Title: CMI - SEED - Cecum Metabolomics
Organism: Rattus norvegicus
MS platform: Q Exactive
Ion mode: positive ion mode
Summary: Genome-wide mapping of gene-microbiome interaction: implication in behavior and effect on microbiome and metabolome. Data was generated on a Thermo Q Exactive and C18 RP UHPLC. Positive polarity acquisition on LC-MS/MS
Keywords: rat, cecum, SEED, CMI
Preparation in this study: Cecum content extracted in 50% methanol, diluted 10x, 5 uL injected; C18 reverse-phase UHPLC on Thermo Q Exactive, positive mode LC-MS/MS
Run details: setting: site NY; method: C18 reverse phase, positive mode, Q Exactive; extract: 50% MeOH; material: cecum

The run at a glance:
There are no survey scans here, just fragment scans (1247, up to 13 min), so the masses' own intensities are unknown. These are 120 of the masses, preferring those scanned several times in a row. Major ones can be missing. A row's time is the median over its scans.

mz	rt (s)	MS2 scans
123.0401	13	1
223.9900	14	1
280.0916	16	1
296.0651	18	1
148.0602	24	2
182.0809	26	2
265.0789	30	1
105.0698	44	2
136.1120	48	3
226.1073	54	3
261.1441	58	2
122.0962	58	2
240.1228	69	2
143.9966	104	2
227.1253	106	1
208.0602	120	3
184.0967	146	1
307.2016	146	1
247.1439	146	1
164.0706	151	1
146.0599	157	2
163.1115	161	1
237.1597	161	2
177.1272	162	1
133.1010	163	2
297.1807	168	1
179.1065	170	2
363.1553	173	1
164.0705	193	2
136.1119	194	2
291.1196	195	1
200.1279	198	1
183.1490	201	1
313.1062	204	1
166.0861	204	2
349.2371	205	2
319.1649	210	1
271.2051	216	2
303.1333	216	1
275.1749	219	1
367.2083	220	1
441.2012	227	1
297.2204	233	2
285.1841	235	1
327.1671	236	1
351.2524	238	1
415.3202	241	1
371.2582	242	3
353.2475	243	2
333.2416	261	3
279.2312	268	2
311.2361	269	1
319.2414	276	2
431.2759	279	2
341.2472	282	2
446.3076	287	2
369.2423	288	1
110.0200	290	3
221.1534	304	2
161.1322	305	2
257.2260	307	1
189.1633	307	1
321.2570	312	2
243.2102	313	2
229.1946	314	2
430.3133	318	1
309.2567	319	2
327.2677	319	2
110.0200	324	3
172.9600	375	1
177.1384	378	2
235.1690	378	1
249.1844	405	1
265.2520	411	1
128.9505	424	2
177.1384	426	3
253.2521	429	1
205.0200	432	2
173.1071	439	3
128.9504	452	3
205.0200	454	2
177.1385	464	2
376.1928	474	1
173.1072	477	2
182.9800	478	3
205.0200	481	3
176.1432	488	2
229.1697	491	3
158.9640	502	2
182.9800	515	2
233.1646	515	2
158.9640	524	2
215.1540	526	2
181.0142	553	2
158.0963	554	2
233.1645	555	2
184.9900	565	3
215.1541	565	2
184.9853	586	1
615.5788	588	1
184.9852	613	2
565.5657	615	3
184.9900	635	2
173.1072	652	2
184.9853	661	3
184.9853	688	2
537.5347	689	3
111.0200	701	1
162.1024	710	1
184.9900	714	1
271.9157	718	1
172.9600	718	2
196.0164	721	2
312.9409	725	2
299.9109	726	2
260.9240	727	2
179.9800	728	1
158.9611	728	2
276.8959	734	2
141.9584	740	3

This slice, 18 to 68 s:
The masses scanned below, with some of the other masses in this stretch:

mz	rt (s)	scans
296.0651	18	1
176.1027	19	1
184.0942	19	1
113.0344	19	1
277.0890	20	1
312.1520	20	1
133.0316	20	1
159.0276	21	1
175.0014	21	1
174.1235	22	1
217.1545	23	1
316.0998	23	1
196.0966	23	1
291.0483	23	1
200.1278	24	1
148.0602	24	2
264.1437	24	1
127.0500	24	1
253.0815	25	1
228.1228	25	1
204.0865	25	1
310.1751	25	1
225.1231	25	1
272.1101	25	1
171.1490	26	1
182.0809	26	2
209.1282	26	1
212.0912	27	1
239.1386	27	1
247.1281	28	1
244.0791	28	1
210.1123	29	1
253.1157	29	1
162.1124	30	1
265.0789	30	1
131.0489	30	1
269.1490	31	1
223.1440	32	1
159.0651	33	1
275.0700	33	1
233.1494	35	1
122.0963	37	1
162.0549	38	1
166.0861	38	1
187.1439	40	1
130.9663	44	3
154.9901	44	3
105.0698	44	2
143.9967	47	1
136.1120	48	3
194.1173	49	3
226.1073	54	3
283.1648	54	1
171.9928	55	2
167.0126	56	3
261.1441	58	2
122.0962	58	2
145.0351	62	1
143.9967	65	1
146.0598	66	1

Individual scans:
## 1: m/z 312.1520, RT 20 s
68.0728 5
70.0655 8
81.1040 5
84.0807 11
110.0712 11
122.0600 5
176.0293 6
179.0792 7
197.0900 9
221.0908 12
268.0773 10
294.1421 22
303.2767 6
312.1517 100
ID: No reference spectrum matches. No confident formula. Precursor loses H2O to 294.1421. Fragments with one fitting formula: 110.0712 C5H8N3+, 84.0807 C5H10N+, 70.0655 C4H8N+.

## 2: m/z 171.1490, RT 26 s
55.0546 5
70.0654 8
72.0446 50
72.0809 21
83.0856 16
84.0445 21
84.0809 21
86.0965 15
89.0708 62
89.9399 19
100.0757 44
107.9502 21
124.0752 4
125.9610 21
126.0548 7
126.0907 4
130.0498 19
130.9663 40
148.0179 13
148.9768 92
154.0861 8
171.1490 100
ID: Ion formula probably C9H19N2O+. Estimated probability 0.86.
Annotated peaks: 55.0546 C4H7+; 70.0654 C4H8N+; 72.0446 C3H6NO+ (loss of C6H13N); 72.0809 C4H10N+ (loss of C5H9NO); 83.0856 C6H11+ (loss of C3H8N2O); 84.0445 C4H6NO+ (loss of C5H13N); 84.0809 C5H10N+ (loss of C4H9NO); 86.0965 C5H12N+ (loss of C4H7NO); 89.0708 C3H9N2O+ (loss of C6H10); 100.0757 C5H10NO+ (loss of C4H9N); 126.0907 C7H12NO+ (loss of C2H7N); 171.1490 C9H19N2O+ (precursor)

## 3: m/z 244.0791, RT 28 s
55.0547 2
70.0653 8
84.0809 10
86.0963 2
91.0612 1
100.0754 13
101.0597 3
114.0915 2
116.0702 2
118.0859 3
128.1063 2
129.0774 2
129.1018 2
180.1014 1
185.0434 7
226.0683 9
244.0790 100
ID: Ion formula probably C8H15NNaO6+. Another ion of the same compound would help confirm this. Estimated probability 0.81.
Annotated peaks: 55.0547 C4H7+; 70.0653 C4H8N+; 84.0809 C5H10N+; 86.0963 C5H12N+; 100.0754 C5H10NO+; 101.0597 C5H9O2+; 114.0915 C6H12NO+; 116.0702 C5H10NO2+; 118.0859 C5H12NO2+; 185.0434 C8H9O5+; 226.0683 C8H13NNaO5+ (loss of H2O); 244.0790 C8H15NNaO6+ (precursor)

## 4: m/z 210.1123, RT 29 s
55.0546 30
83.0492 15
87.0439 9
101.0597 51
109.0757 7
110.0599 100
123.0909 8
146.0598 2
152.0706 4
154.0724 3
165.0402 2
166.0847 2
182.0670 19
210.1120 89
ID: Ion C11H16NO3+, likely [M+H]+ of C11H15NO3; structure open. Estimated probability 0.78.
Annotated peaks: 55.0546 C4H7+; 83.0492 C5H7O+; 87.0439 C4H7O2+; 101.0597 C5H9O2+; 110.0599 C6H8NO+; 152.0706 C8H10NO2+ (loss of C3H6O); 210.1120 C11H16NO3+ (precursor)

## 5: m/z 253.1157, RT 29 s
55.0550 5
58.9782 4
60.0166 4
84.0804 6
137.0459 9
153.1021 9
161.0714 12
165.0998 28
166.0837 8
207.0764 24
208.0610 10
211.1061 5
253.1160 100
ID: Tentatively N,N'-Diacetyl-lysine, CC(=O)NCCCCC(NC(C)=O)C(=O)O (C10H18N2O4, [M+Na]+). Estimated probability 0.70. Class: Carboxylic acids and derivatives.
Annotated peaks: 55.0550 C4H7+; 84.0804 C5H10N+; 153.1021 C8H13N2O+; 161.0714 C9H9N2O+; 165.0998 C7H14N2NaO+ (loss of C3H4O3); 166.0837 C7H13NNaO2+ (loss of C3H5NO2); 253.1160 C10H18N2NaO4+ (precursor)
Chance of each structure for C10H18N2O4 [M+Na]+: N,N'-Diacetyl-lysine, CC(=O)NCCCCC(NC(C)=O)C(=O)O 70%; something else 30%

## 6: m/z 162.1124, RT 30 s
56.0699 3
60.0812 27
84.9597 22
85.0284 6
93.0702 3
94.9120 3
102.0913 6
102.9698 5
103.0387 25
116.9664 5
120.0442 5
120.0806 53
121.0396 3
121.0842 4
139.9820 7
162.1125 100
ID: Ion formula C7H16NO3+; adduct and structure open.

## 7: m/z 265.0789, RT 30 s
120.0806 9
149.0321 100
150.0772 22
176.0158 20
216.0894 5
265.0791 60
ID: [M+Na]+ of C10H14N2O5, probably Thymidine, Cc1cn(C2CC(O)C(CO)O2)c(=O)[nH]c1=O. Estimated probability 0.80. Class: Pyrimidine nucleosides.
Annotated peaks: 120.0806 C8H10N+; 149.0321 C5H6N2NaO2+; 265.0791 C10H14N2NaO5+ (precursor)
Chance of each structure for C10H14N2O5 [M+Na]+: Thymidine, Cc1cn(C2CC(O)C(CO)O2)c(=O)[nH]c1=O 80%; something else 20%

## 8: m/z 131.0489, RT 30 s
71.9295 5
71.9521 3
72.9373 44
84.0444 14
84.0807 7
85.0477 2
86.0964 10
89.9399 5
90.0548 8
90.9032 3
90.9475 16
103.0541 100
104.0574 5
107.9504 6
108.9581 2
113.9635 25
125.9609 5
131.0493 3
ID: Ion formula C9H7O+; adduct and structure open. Some main peaks are unassigned, so the spectrum may be mixed.

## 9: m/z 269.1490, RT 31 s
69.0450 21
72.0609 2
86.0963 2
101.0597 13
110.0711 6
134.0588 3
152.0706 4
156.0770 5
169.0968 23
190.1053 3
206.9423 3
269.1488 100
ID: Ion formula probably C13H21N2O4+. Another ion of the same compound would help confirm this. Estimated probability 0.89.
Annotated peaks: 69.0450 C3H5N2+; 86.0963 C5H12N+; 101.0597 C5H9O2+; 152.0706 C8H10NO2+; 169.0968 C8H13N2O2+; 269.1488 C13H21N2O4+ (precursor)

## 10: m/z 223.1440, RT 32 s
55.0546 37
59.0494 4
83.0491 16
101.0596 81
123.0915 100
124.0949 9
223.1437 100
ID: Ion formula probably C12H19N2O2+. Estimated probability 0.84.
Annotated peaks: 55.0546 C4H7+; 83.0491 C5H7O+; 101.0596 C5H9O2+; 123.0915 C7H11N2+; 223.1437 C12H19N2O2+ (precursor)

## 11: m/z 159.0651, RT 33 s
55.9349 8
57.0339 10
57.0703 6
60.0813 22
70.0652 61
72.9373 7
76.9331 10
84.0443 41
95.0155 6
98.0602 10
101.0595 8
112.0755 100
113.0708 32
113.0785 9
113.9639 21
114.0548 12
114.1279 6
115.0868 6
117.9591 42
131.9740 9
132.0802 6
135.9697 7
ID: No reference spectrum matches. No confident formula. Fragments with one fitting formula: 114.0548 C5H8NO2+, 113.0708 C5H9N2O+, 101.0595 C5H9O2+, 98.0602 C5H8NO+, 84.0443 C4H6NO+, 57.0703 C4H9+, 57.0339 C3H5O+.

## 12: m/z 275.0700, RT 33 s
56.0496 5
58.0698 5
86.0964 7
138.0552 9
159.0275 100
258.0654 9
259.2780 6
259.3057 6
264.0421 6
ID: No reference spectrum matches. No confident formula. Fragments with one fitting formula: 138.0552 C7H8NO2+, 86.0964 C5H12N+, 56.0496 C3H6N+.

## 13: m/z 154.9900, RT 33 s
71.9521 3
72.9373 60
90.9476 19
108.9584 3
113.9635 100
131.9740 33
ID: Reads as inorganic or metal-containing ion. Estimated probability 0.80.

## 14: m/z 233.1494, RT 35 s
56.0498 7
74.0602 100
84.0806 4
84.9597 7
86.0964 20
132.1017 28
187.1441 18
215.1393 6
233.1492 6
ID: Ion C10H21N2O4+, likely [M+H]+ of C10H20N2O4; structure open. Estimated probability 0.99. Class: Carboxylic acids and derivatives.
Annotated peaks: 56.0498 C3H6N+; 74.0602 C3H8NO+; 84.0806 C5H10N+; 86.0964 C5H12N+; 132.1017 C6H14NO2+; 187.1441 C9H19N2O2+ (loss of CH2O2); 215.1393 C10H19N2O3+ (loss of H2O); 233.1492 C10H21N2O4+ (precursor)

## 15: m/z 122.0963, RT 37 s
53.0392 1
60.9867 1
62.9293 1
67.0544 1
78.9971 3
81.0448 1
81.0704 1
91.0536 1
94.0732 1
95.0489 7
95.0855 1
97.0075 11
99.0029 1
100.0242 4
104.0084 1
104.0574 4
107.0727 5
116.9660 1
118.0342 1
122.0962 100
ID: Ion formula C8H12N+; adduct and structure open. A better scan would help confirm this.

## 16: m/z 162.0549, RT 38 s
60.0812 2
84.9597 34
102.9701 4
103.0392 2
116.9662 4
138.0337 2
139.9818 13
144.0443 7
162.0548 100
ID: Reads as metal adduct ion. Estimated probability 0.53.

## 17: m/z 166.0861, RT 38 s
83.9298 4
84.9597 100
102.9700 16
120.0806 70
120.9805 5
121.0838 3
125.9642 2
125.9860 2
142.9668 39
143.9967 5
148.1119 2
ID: Ion formula C9H12NO2+; adduct and structure open. Some main peaks are unassigned, so the spectrum may be mixed.

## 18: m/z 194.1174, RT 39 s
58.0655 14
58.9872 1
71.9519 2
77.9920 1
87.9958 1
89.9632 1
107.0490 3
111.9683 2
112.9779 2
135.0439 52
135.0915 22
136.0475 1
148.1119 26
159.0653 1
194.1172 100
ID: Tentatively (4-carboxyphenyl)methyl-trimethylazanium, C[N+](C)(C)Cc1ccc(C(=O)O)cc1 (C11H16NO2, [M]+). Estimated probability 0.52.
Annotated peaks: 58.0655 C3H8N+; 107.0490 C7H7O+ (loss of C4H9NO); 135.0439 C8H7O2+ (loss of C3H9N); 148.1119 C10H14N+ (loss of CH2O2); 194.1172 C11H16NO2+ (precursor)
Chance of each structure for C11H16NO2 [M]+: (4-carboxyphenyl)methyl-trimethylazanium, C[N+](C)(C)Cc1ccc(C(=O)O)cc1 52%; (3-carboxyphenyl)methyl-trimethylazanium, C[N+](C)(C)Cc1cccc(C(=O)O)c1 6%; something else 42%

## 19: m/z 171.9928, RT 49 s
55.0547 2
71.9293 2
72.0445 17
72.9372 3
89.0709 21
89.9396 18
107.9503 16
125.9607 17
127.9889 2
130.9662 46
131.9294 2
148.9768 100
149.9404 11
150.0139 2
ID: Reads as inorganic or metal-containing ion. Estimated probability 0.80.

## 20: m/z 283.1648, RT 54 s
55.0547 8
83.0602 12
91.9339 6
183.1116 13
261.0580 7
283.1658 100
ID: Ion formula probably C14H23N2O4+. A better scan would help confirm this. Estimated probability 0.78.
Annotated peaks: 55.0547 C4H7+; 83.0602 C4H7N2+; 183.1116 C9H15N2O2+; 283.1658 C14H23N2O4+ (precursor)

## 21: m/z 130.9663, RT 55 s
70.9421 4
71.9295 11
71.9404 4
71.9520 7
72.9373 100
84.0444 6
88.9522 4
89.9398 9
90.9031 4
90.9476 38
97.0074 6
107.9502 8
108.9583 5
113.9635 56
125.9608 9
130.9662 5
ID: Reads as inorganic or metal-containing ion. Estimated probability 0.80.

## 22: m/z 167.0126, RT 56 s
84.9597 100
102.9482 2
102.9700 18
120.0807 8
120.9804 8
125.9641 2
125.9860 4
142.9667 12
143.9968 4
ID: Reads as inorganic or metal-containing ion. Estimated probability 0.80.

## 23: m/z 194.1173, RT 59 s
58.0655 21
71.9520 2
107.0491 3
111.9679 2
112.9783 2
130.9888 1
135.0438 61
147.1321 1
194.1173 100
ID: Tentatively (4-carboxyphenyl)methyl-trimethylazanium, C[N+](C)(C)Cc1ccc(C(=O)O)cc1 (C11H16NO2, [M]+). Estimated probability 0.58.
Annotated peaks: 58.0655 C3H8N+; 107.0491 C7H7O+ (loss of C4H9NO); 135.0438 C8H7O2+ (loss of C3H9N); 194.1173 C11H16NO2+ (precursor)
Chance of each structure for C11H16NO2 [M]+: (4-carboxyphenyl)methyl-trimethylazanium, C[N+](C)(C)Cc1ccc(C(=O)O)cc1 58%; (3-carboxyphenyl)methyl-trimethylazanium, C[N+](C)(C)Cc1cccc(C(=O)O)c1 6%; something else 36%

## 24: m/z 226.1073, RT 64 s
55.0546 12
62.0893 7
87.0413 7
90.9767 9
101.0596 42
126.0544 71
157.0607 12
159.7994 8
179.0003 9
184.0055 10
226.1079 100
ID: Ion C11H16NO4+, likely [M+H]+ of C11H15NO4; structure open. A better scan would help confirm this. Estimated probability 0.89.
Annotated peaks: 55.0546 C4H7+; 101.0596 C5H9O2+; 126.0544 C6H8NO2+; 226.1079 C11H16NO4+ (precursor)
Chance of each structure for C11H15NO4 [M+H]+: 5-(3-hydroxy-2-methyl-4-oxo-1-pyridinyl)pentanoic acid, Cc1c(O)c(=O)ccn1CCCCC(=O)O 15%; Cc1cc(O)cc(=O)n1CCCCC(=O)O (in silico) 5%; something else 80%

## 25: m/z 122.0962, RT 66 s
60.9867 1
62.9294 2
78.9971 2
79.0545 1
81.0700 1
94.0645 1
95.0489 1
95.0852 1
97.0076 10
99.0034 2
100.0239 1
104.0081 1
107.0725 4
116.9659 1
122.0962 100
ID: Ion formula probably C8H12N+.

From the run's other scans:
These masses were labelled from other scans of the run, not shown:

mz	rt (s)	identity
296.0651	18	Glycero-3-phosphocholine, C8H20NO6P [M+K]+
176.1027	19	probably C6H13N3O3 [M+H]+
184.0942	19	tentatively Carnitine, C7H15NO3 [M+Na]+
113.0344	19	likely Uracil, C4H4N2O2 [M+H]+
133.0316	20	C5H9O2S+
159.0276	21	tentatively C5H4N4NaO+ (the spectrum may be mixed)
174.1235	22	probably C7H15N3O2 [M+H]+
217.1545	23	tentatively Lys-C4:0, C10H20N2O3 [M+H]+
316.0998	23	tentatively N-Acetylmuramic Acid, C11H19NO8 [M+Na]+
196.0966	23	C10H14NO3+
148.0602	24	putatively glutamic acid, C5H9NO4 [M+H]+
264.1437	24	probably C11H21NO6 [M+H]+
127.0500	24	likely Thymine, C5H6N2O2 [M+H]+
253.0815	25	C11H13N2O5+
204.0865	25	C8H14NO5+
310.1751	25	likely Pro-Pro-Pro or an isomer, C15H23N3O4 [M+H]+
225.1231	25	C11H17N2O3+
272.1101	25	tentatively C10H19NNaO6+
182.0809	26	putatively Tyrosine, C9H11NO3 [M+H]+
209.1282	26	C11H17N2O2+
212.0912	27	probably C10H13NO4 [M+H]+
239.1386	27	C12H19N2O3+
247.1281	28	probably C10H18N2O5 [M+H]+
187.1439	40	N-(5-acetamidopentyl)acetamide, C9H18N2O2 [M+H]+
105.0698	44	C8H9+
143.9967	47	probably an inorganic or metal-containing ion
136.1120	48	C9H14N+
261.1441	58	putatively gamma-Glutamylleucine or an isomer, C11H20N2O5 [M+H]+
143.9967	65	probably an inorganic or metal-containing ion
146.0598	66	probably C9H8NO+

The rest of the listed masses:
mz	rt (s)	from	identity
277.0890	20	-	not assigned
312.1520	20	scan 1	not assigned
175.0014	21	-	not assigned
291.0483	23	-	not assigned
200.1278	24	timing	probably [M+H-NH3]+ of the molecule that gives 217.1545 (tentatively Lys-C4:0)
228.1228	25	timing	probably [M+H-2H2O]+ of the molecule that gives 264.1437 (C11H21NO6)
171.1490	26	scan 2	tentatively C9H19N2O+
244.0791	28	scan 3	tentatively C8H15NNaO6+
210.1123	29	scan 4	probably C11H15NO3 [M+H]+
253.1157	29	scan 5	tentatively N,N'-Diacetyl-lysine, C10H18N2O4 [M+Na]+
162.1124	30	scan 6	probably C7H16NO3+
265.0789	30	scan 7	likely Thymidine, C10H14N2O5 [M+Na]+
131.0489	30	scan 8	probably C9H7O+ (the spectrum may be mixed)
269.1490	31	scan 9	tentatively C13H21N2O4+
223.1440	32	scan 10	tentatively C12H19N2O2+
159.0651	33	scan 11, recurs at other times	not assigned (perhaps background, or a peak's tail)
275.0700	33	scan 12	not assigned
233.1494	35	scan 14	probably C10H20N2O4 [M+H]+
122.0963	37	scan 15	probably C8H12N+
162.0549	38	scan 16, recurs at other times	probably a metal adduct ion (perhaps background, or a peak's tail)
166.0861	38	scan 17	probably C9H12NO2+ (the spectrum may be mixed)
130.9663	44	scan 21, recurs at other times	probably an inorganic or metal-containing ion (perhaps background, or a peak's tail)
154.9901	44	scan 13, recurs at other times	probably an inorganic or metal-containing ion (perhaps background, or a peak's tail)
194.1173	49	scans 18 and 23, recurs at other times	tentatively (4-carboxyphenyl)methyl-trimethylazanium, C11H16NO2 [M]+, usually a lab contaminant (perhaps background, or a peak's tail)
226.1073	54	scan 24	probably C11H15NO4 [M+H]+
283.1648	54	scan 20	tentatively C14H23N2O4+
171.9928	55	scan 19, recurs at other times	probably an inorganic or metal-containing ion (perhaps background, or a peak's tail)
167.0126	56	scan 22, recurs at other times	probably an inorganic or metal-containing ion (perhaps background, or a peak's tail)
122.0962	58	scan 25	tentatively C8H12N+
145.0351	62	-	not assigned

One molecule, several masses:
- At 23 s, 2 masses probably come from one molecule, tentatively Lys-C4:0 (C10H20N2O3): 217.1545 [M+H]+ and 200.1278 [M+H-NH3]+.
- At 24 s, 2 masses probably come from one molecule, C11H21NO6: 264.1437 [M+H]+ and 228.1228 [M+H-2H2O]+.